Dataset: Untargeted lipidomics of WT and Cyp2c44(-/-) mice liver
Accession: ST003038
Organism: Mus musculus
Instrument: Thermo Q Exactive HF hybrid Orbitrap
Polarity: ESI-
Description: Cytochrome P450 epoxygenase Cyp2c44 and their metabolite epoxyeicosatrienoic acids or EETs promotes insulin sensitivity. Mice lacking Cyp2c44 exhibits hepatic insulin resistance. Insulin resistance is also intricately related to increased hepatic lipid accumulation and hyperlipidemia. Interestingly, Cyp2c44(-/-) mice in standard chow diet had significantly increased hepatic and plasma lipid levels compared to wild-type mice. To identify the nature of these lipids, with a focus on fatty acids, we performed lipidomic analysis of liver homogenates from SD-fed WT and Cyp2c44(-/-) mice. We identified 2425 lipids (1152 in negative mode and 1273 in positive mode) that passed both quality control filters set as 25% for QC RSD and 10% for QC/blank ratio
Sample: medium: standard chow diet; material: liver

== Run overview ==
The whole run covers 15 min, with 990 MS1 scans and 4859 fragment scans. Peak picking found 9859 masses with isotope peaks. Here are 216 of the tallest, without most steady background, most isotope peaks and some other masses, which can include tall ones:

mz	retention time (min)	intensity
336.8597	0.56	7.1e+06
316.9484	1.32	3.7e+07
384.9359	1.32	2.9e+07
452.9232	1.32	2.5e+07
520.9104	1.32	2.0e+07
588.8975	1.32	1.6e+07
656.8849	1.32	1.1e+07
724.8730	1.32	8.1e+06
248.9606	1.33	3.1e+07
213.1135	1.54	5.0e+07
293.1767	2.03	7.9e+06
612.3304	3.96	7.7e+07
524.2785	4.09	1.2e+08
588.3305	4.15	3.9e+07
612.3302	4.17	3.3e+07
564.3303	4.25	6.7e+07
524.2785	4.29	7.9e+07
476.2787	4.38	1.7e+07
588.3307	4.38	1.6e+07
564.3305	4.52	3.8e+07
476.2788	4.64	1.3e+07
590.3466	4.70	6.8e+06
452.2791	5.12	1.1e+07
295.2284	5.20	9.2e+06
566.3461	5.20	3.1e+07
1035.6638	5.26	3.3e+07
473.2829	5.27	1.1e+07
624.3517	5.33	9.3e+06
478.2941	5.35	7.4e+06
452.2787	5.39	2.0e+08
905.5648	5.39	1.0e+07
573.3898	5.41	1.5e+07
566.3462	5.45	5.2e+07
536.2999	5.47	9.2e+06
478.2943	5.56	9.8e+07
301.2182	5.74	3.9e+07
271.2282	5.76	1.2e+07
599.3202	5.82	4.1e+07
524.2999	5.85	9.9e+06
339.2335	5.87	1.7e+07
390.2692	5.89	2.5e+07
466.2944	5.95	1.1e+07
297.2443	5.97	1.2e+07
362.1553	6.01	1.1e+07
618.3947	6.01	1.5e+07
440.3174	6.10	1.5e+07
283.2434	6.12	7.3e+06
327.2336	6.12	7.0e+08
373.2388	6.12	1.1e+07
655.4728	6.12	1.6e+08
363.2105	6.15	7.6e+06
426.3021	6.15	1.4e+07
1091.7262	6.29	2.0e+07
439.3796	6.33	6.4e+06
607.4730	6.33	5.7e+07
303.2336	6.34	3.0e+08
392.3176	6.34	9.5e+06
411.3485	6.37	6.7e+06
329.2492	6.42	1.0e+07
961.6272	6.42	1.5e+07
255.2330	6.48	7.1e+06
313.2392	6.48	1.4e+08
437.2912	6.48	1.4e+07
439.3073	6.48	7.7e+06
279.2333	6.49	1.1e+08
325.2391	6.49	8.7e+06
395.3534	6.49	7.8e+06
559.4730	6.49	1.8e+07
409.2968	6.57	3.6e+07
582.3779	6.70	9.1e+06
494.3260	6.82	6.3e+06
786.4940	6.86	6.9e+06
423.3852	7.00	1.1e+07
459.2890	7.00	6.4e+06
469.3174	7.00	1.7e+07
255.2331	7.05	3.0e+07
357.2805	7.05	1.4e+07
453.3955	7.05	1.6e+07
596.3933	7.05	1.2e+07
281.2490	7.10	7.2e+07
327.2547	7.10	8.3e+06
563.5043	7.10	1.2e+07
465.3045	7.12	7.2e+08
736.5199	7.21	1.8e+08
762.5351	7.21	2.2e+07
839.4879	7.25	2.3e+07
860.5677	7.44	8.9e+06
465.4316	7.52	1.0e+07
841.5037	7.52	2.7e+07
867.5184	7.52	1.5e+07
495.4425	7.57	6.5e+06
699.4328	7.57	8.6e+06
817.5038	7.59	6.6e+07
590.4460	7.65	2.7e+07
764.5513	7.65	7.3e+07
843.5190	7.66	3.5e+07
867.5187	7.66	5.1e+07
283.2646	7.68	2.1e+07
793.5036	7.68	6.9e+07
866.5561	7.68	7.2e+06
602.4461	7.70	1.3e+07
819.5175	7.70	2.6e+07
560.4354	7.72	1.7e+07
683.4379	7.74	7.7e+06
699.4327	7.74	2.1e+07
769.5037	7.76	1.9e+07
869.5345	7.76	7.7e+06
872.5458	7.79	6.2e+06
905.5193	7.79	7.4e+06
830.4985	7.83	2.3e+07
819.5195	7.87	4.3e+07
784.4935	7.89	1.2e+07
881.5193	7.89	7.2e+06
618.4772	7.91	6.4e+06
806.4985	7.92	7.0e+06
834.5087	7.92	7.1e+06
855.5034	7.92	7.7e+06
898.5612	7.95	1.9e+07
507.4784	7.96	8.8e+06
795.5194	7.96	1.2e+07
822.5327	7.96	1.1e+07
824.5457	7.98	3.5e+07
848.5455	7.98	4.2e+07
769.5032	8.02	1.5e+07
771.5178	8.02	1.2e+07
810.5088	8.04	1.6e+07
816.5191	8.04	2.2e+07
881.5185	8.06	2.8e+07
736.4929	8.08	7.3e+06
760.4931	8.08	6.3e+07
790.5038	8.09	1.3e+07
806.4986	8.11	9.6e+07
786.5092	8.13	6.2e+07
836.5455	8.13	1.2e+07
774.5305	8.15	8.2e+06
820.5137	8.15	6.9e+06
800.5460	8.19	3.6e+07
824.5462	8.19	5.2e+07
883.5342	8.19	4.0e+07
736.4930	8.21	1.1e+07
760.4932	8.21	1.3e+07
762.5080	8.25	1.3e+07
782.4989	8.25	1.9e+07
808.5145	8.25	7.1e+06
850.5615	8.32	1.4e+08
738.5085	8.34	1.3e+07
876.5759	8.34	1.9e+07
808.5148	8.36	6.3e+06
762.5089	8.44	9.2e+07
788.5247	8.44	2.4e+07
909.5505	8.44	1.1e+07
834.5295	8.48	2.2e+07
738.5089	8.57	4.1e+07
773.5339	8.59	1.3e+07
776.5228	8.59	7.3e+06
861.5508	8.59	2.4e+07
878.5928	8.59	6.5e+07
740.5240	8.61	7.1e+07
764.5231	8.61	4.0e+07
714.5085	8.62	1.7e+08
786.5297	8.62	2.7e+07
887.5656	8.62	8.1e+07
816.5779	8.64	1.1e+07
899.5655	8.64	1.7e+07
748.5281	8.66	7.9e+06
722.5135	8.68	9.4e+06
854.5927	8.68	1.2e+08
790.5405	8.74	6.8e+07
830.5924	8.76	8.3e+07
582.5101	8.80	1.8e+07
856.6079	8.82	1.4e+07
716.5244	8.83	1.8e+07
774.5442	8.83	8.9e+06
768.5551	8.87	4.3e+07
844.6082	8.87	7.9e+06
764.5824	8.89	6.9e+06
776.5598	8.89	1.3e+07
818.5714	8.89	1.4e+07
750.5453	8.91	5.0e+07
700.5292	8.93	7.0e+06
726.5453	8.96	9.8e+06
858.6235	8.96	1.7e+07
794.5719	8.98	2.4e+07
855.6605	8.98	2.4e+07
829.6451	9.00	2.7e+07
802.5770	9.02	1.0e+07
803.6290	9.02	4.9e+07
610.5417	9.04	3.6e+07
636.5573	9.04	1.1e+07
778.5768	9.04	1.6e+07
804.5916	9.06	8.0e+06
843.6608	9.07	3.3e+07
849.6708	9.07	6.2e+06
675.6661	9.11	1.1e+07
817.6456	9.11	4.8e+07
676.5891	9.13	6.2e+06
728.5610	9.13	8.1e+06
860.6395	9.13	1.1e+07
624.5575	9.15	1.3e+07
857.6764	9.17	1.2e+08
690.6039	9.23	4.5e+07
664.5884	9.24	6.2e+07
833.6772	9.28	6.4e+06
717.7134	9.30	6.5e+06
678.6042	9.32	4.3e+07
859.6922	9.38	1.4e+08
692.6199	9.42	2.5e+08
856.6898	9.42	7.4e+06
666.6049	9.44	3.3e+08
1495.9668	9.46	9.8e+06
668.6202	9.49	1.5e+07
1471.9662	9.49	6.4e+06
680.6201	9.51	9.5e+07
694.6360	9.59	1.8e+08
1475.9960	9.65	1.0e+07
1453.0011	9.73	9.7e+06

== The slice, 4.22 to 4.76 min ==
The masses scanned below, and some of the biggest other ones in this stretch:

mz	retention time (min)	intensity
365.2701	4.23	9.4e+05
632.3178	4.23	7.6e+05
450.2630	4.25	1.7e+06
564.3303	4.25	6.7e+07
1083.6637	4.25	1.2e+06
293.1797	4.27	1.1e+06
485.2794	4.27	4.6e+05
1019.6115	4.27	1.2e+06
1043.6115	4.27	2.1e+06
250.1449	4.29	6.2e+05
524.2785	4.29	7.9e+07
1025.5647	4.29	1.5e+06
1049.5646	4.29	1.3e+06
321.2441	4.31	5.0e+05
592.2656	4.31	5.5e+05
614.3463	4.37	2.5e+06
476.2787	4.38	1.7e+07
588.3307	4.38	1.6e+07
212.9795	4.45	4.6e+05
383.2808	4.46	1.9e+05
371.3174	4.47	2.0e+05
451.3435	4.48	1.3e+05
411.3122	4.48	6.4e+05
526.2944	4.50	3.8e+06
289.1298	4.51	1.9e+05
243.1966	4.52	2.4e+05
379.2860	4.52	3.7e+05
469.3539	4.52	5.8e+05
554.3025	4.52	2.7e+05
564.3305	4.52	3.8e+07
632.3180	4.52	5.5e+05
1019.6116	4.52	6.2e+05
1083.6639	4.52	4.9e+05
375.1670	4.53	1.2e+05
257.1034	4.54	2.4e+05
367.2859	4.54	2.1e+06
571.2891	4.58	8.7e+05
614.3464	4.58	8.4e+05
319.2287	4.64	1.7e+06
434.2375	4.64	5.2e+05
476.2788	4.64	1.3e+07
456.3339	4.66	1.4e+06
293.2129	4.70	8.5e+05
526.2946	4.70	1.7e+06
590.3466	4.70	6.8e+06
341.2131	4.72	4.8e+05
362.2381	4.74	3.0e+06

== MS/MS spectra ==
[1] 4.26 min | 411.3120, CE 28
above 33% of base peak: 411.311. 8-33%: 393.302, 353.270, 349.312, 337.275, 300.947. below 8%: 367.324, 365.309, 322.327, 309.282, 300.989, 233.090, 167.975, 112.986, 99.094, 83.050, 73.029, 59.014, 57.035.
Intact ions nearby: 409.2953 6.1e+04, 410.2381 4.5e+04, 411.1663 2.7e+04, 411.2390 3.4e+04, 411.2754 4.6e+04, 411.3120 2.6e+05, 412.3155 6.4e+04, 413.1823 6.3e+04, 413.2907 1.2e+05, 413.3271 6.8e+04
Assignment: Peaks explained: 393.302 C24H41O4-, 353.270 C21H37O4-, 337.275 C21H37O3-. The ion is C24H43O5-. (p = 1.00)

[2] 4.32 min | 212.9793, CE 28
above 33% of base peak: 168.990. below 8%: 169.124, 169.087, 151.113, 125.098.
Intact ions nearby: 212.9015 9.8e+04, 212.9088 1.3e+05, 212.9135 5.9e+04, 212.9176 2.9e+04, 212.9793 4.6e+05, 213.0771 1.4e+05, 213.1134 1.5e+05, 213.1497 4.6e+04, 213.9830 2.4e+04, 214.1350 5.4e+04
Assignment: Mass differences fit CO2 to 168.990. Likely PFBA, O=C(O)C(F)(F)C(F)(F)C(F)(F)F or a close isomer (C4HF7O2, [M-H]-). (p = 0.84) The spectrum may be mixed.
Structure candidates for C4HF7O2 [M-H]-, most likely first:
  PFBA, O=C(O)C(F)(F)C(F)(F)C(F)(F)F 48%
  not listed 52%

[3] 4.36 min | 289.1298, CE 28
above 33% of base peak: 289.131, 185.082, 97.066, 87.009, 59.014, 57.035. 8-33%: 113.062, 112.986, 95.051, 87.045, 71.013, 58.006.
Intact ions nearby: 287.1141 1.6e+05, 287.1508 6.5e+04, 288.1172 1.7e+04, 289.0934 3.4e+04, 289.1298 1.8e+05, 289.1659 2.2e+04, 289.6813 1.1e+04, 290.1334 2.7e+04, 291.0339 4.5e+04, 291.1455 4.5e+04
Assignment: Assigned ions: 185.082 C9H13O4-, 87.009 C3H3O3-, 59.014 C2H3O2-, 57.035 C3H5O-. Best ion formula, uncertain: C13H21O7-. (p = 0.72)

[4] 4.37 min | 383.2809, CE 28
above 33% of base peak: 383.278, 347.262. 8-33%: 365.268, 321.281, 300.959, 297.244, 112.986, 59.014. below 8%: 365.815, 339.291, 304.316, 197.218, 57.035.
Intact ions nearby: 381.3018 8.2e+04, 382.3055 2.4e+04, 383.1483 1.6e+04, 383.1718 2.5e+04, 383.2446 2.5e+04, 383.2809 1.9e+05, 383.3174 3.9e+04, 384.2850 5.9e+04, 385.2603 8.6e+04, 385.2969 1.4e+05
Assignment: Mass differences fit CO2 to 339.291. By mass alone: 59.014 C2H3O2-, 57.035 C3H5O-.

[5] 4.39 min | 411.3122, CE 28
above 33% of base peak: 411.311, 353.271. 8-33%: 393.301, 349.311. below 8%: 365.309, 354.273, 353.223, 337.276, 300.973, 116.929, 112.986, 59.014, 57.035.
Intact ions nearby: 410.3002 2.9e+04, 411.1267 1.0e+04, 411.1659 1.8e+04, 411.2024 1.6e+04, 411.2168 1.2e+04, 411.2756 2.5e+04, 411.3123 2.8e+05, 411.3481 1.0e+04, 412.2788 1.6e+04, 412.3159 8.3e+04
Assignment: Assigned product ions: 393.301 C24H41O4-, 353.271 C21H37O4-. The ion is C24H43O5-. (p = 1.00)

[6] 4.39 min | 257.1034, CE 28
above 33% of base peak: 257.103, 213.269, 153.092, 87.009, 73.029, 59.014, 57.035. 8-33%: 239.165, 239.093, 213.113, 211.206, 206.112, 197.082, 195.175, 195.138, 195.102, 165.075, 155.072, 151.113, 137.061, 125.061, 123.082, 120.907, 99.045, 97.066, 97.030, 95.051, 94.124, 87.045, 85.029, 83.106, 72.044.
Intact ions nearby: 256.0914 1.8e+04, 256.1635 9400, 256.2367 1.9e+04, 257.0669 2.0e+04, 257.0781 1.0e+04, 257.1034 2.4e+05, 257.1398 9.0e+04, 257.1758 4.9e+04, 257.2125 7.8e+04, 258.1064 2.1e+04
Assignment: Assigned ions: 153.092 C9H13O2-, 87.009 C3H3O3-, 59.014 C2H3O2-. The ion is C12H17O6-. (p = 0.99)

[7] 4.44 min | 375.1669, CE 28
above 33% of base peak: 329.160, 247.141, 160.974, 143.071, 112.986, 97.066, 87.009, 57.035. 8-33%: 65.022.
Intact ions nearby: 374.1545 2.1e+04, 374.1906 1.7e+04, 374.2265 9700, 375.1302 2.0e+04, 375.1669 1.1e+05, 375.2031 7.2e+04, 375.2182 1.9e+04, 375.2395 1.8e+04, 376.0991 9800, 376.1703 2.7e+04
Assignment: Best ion formula, uncertain: C17H27O9-. Another ion of the same compound would help confirm this. (p = 0.70) The spectrum may be mixed.

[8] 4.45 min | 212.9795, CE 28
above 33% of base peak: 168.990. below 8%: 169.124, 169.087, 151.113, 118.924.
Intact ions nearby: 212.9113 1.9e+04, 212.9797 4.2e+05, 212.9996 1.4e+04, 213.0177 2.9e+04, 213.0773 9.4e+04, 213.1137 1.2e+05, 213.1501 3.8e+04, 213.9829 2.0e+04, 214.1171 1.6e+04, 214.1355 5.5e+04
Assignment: Mass differences fit CO2 to 168.990. Likely PFBA, O=C(O)C(F)(F)C(F)(F)C(F)(F)F or a close isomer (C4HF7O2, [M-H]-). (p = 0.85).
Structure candidates for C4HF7O2 [M-H]-, most likely first:
  PFBA, O=C(O)C(F)(F)C(F)(F)C(F)(F)F 49%
  not listed 51%

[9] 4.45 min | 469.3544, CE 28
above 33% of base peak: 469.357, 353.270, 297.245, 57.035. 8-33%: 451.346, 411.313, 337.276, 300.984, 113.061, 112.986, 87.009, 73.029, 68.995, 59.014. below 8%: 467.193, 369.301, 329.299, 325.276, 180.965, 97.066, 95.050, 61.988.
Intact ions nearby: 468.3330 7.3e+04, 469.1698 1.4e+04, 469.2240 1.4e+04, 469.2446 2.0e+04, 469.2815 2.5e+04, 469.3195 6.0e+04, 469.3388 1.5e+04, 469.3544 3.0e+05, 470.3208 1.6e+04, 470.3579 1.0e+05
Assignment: Likely formula C27H50O6 ([M-H]-, ion C27H49O6-). (p = 0.96)

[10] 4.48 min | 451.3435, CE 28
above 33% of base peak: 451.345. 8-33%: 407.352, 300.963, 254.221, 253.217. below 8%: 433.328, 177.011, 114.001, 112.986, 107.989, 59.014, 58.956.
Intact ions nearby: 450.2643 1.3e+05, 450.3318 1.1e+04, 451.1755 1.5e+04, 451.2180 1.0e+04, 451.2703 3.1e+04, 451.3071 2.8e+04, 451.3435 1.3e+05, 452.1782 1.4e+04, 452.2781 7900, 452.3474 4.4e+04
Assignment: Fragments: 253.217 C16H29O2-, 59.014 C2H3O2-. Best ion formula, uncertain: C27H47O5-.

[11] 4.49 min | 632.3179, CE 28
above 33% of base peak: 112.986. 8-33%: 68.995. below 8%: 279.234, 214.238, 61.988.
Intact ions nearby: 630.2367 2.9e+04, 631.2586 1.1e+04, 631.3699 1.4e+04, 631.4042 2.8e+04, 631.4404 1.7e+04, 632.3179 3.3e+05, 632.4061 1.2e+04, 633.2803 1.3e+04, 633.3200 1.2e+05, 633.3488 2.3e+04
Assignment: Best ion formula, uncertain: C28H52NNaO11P-. Another ion of the same compound would help confirm this. (p = 0.66)

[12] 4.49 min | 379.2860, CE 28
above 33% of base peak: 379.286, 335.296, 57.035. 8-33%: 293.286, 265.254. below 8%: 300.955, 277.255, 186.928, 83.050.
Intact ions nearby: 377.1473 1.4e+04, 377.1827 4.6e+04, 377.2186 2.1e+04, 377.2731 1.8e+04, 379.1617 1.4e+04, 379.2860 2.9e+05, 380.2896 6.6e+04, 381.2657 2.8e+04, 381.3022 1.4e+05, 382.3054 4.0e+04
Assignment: Assigned product ions: 335.296 C22H39O2-, 293.286 C20H37O-, 277.255 C19H33O-, 265.254 C18H33O-, 83.050 C5H7O-, 57.035 C3H5O-. Likely formula C23H40O4 ([M-H]-, ion C23H39O4-). (p = 0.99)

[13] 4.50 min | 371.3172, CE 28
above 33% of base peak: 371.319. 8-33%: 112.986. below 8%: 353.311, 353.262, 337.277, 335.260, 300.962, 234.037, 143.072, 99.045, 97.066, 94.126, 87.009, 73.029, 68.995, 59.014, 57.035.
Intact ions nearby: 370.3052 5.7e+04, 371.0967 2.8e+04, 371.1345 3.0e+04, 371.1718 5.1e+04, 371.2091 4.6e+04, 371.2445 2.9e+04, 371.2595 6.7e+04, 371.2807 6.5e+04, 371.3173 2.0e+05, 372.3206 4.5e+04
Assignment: Fragment formulas: 87.009 C3H3O3-, 59.014 C2H3O2-, 57.035 C3H5O-. Best ion formula, uncertain: C22H43O4-. The spectrum may be mixed.

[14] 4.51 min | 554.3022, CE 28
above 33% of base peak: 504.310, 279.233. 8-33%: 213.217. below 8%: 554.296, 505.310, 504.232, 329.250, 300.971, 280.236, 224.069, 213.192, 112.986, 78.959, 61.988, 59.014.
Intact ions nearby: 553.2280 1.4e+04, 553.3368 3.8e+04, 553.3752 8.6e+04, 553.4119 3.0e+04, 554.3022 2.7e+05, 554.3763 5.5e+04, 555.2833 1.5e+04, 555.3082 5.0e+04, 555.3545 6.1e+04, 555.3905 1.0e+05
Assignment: Tentatively the lipid LPC 18:2 (C26H50NO7P, [M+Cl]-). (p = 0.68)

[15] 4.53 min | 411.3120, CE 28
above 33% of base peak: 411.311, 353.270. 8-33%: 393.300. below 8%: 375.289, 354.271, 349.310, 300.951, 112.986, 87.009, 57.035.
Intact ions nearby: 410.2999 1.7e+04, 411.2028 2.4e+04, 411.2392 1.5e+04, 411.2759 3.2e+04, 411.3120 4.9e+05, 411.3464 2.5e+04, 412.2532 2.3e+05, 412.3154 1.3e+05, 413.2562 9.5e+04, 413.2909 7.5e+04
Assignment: The ion is C24H43O5-. (p = 1.00)

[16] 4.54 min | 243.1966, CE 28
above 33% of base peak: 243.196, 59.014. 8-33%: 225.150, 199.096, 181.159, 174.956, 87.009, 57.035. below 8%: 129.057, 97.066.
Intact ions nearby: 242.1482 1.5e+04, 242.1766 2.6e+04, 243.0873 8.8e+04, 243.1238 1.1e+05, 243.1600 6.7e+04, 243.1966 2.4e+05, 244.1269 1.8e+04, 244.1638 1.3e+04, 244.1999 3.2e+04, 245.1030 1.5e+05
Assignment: The ion is C14H27O3-. (p = 0.96)

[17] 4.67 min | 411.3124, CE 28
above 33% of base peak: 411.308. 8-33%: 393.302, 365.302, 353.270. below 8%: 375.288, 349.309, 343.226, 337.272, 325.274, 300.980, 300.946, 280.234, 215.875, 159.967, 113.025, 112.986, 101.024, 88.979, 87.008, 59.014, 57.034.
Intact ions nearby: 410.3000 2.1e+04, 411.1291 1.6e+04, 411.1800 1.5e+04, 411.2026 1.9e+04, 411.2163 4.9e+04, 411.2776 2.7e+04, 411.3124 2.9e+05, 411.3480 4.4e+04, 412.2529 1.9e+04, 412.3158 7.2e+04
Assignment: Mass differences fit H2O to 393.302. By mass alone: 113.025 C5H5O3-, 101.024 C4H5O3-, 87.008 C3H3O3-, 59.014 C2H3O2-, 57.034 C3H5O-.

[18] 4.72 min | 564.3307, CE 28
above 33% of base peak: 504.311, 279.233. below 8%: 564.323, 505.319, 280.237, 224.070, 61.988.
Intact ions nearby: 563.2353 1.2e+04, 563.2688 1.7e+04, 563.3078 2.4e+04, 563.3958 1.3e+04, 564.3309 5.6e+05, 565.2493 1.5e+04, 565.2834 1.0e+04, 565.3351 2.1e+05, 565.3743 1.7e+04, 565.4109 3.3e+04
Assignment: This mass peaks at the same time as that of scan 14, and the two masses fit one molecule, C26H50NO7P, as [M+Cl]- there and [M+HCOO]- here. Lipid: LPC 18:2 (C26H50NO7P, [M+HCOO]-).

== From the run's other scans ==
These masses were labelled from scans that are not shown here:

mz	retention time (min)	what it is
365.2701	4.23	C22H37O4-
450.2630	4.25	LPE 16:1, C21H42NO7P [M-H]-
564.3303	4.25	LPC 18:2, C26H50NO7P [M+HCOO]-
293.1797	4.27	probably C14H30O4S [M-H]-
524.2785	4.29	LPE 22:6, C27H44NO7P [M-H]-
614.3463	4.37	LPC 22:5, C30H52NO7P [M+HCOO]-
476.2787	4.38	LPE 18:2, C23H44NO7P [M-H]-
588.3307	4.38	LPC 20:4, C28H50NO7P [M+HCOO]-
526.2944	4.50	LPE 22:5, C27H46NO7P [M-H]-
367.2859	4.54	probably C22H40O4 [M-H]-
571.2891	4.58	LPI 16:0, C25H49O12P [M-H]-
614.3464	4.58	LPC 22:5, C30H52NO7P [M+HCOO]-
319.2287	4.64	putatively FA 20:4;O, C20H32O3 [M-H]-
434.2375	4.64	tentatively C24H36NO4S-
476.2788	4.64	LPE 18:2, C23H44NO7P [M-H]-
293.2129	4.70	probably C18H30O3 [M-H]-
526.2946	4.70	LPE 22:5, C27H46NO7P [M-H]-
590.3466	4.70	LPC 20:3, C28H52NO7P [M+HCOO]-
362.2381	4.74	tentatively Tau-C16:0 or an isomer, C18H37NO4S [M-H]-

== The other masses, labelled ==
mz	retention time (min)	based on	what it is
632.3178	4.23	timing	probably [M+HCOO+HCOONa]- of the molecule that gives 564.3303 (LPC 18:2)
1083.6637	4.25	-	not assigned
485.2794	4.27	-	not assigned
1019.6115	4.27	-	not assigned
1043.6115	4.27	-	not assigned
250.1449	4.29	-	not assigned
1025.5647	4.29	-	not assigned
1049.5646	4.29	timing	probably [2M-H]- of the molecule that gives 524.2785 (LPE 22:6)
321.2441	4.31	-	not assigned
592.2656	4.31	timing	probably [M-H+HCOONa]- of the molecule that gives 524.2785 (LPE 22:6)
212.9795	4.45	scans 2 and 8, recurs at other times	likely PFBA or an isomer, C4HF7O2 [M-H]- (the spectrum may be mixed), usually a lab contaminant (perhaps background, or a peak's tail)
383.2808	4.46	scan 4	not assigned
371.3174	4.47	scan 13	tentatively C22H43O4- (the spectrum may be mixed)
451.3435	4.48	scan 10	tentatively C27H47O5-
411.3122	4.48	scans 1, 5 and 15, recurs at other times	C24H43O5- (perhaps background, or a peak's tail)
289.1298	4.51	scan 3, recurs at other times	tentatively C13H21O7- (perhaps background, or a peak's tail)
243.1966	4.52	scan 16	C14H27O3-
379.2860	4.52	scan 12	probably C23H40O4 [M-H]-
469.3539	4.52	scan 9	probably C27H50O6 [M-H]-
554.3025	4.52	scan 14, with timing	probably [M+Cl]- of the molecule that gives 564.3305 (LPC 18:2)
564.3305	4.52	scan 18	LPC 18:2, C26H50NO7P [M+HCOO]-
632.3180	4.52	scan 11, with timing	probably [M+HCOO+HCOONa]- of the molecule that gives 564.3305 (LPC 18:2)
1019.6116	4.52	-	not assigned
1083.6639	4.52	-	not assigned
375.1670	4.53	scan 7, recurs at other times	tentatively C17H27O9- (the spectrum may be mixed) (perhaps background, or a peak's tail)
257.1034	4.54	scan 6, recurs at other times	C12H17O6- (perhaps background, or a peak's tail)
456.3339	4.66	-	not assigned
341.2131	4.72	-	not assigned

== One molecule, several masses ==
- At 4.25 min, 2 masses probably come from one molecule, LPC 18:2 (C26H50NO7P): 564.3303 [M+HCOO]- and 632.3178 [M+HCOO+HCOONa]-.
- At 4.29 min, 3 masses probably come from one molecule, LPE 22:6 (C27H44NO7P): 524.2785 [M-H]-, 592.2656 [M-H+HCOONa]- and 1049.5646 [2M-H]-.
- At 4.52 min, 3 masses probably come from one molecule, LPC 18:2 (C26H50NO7P): 564.3305 [M+HCOO]-, 554.3025 [M+Cl]- and 632.3180 [M+HCOO+HCOONa]-.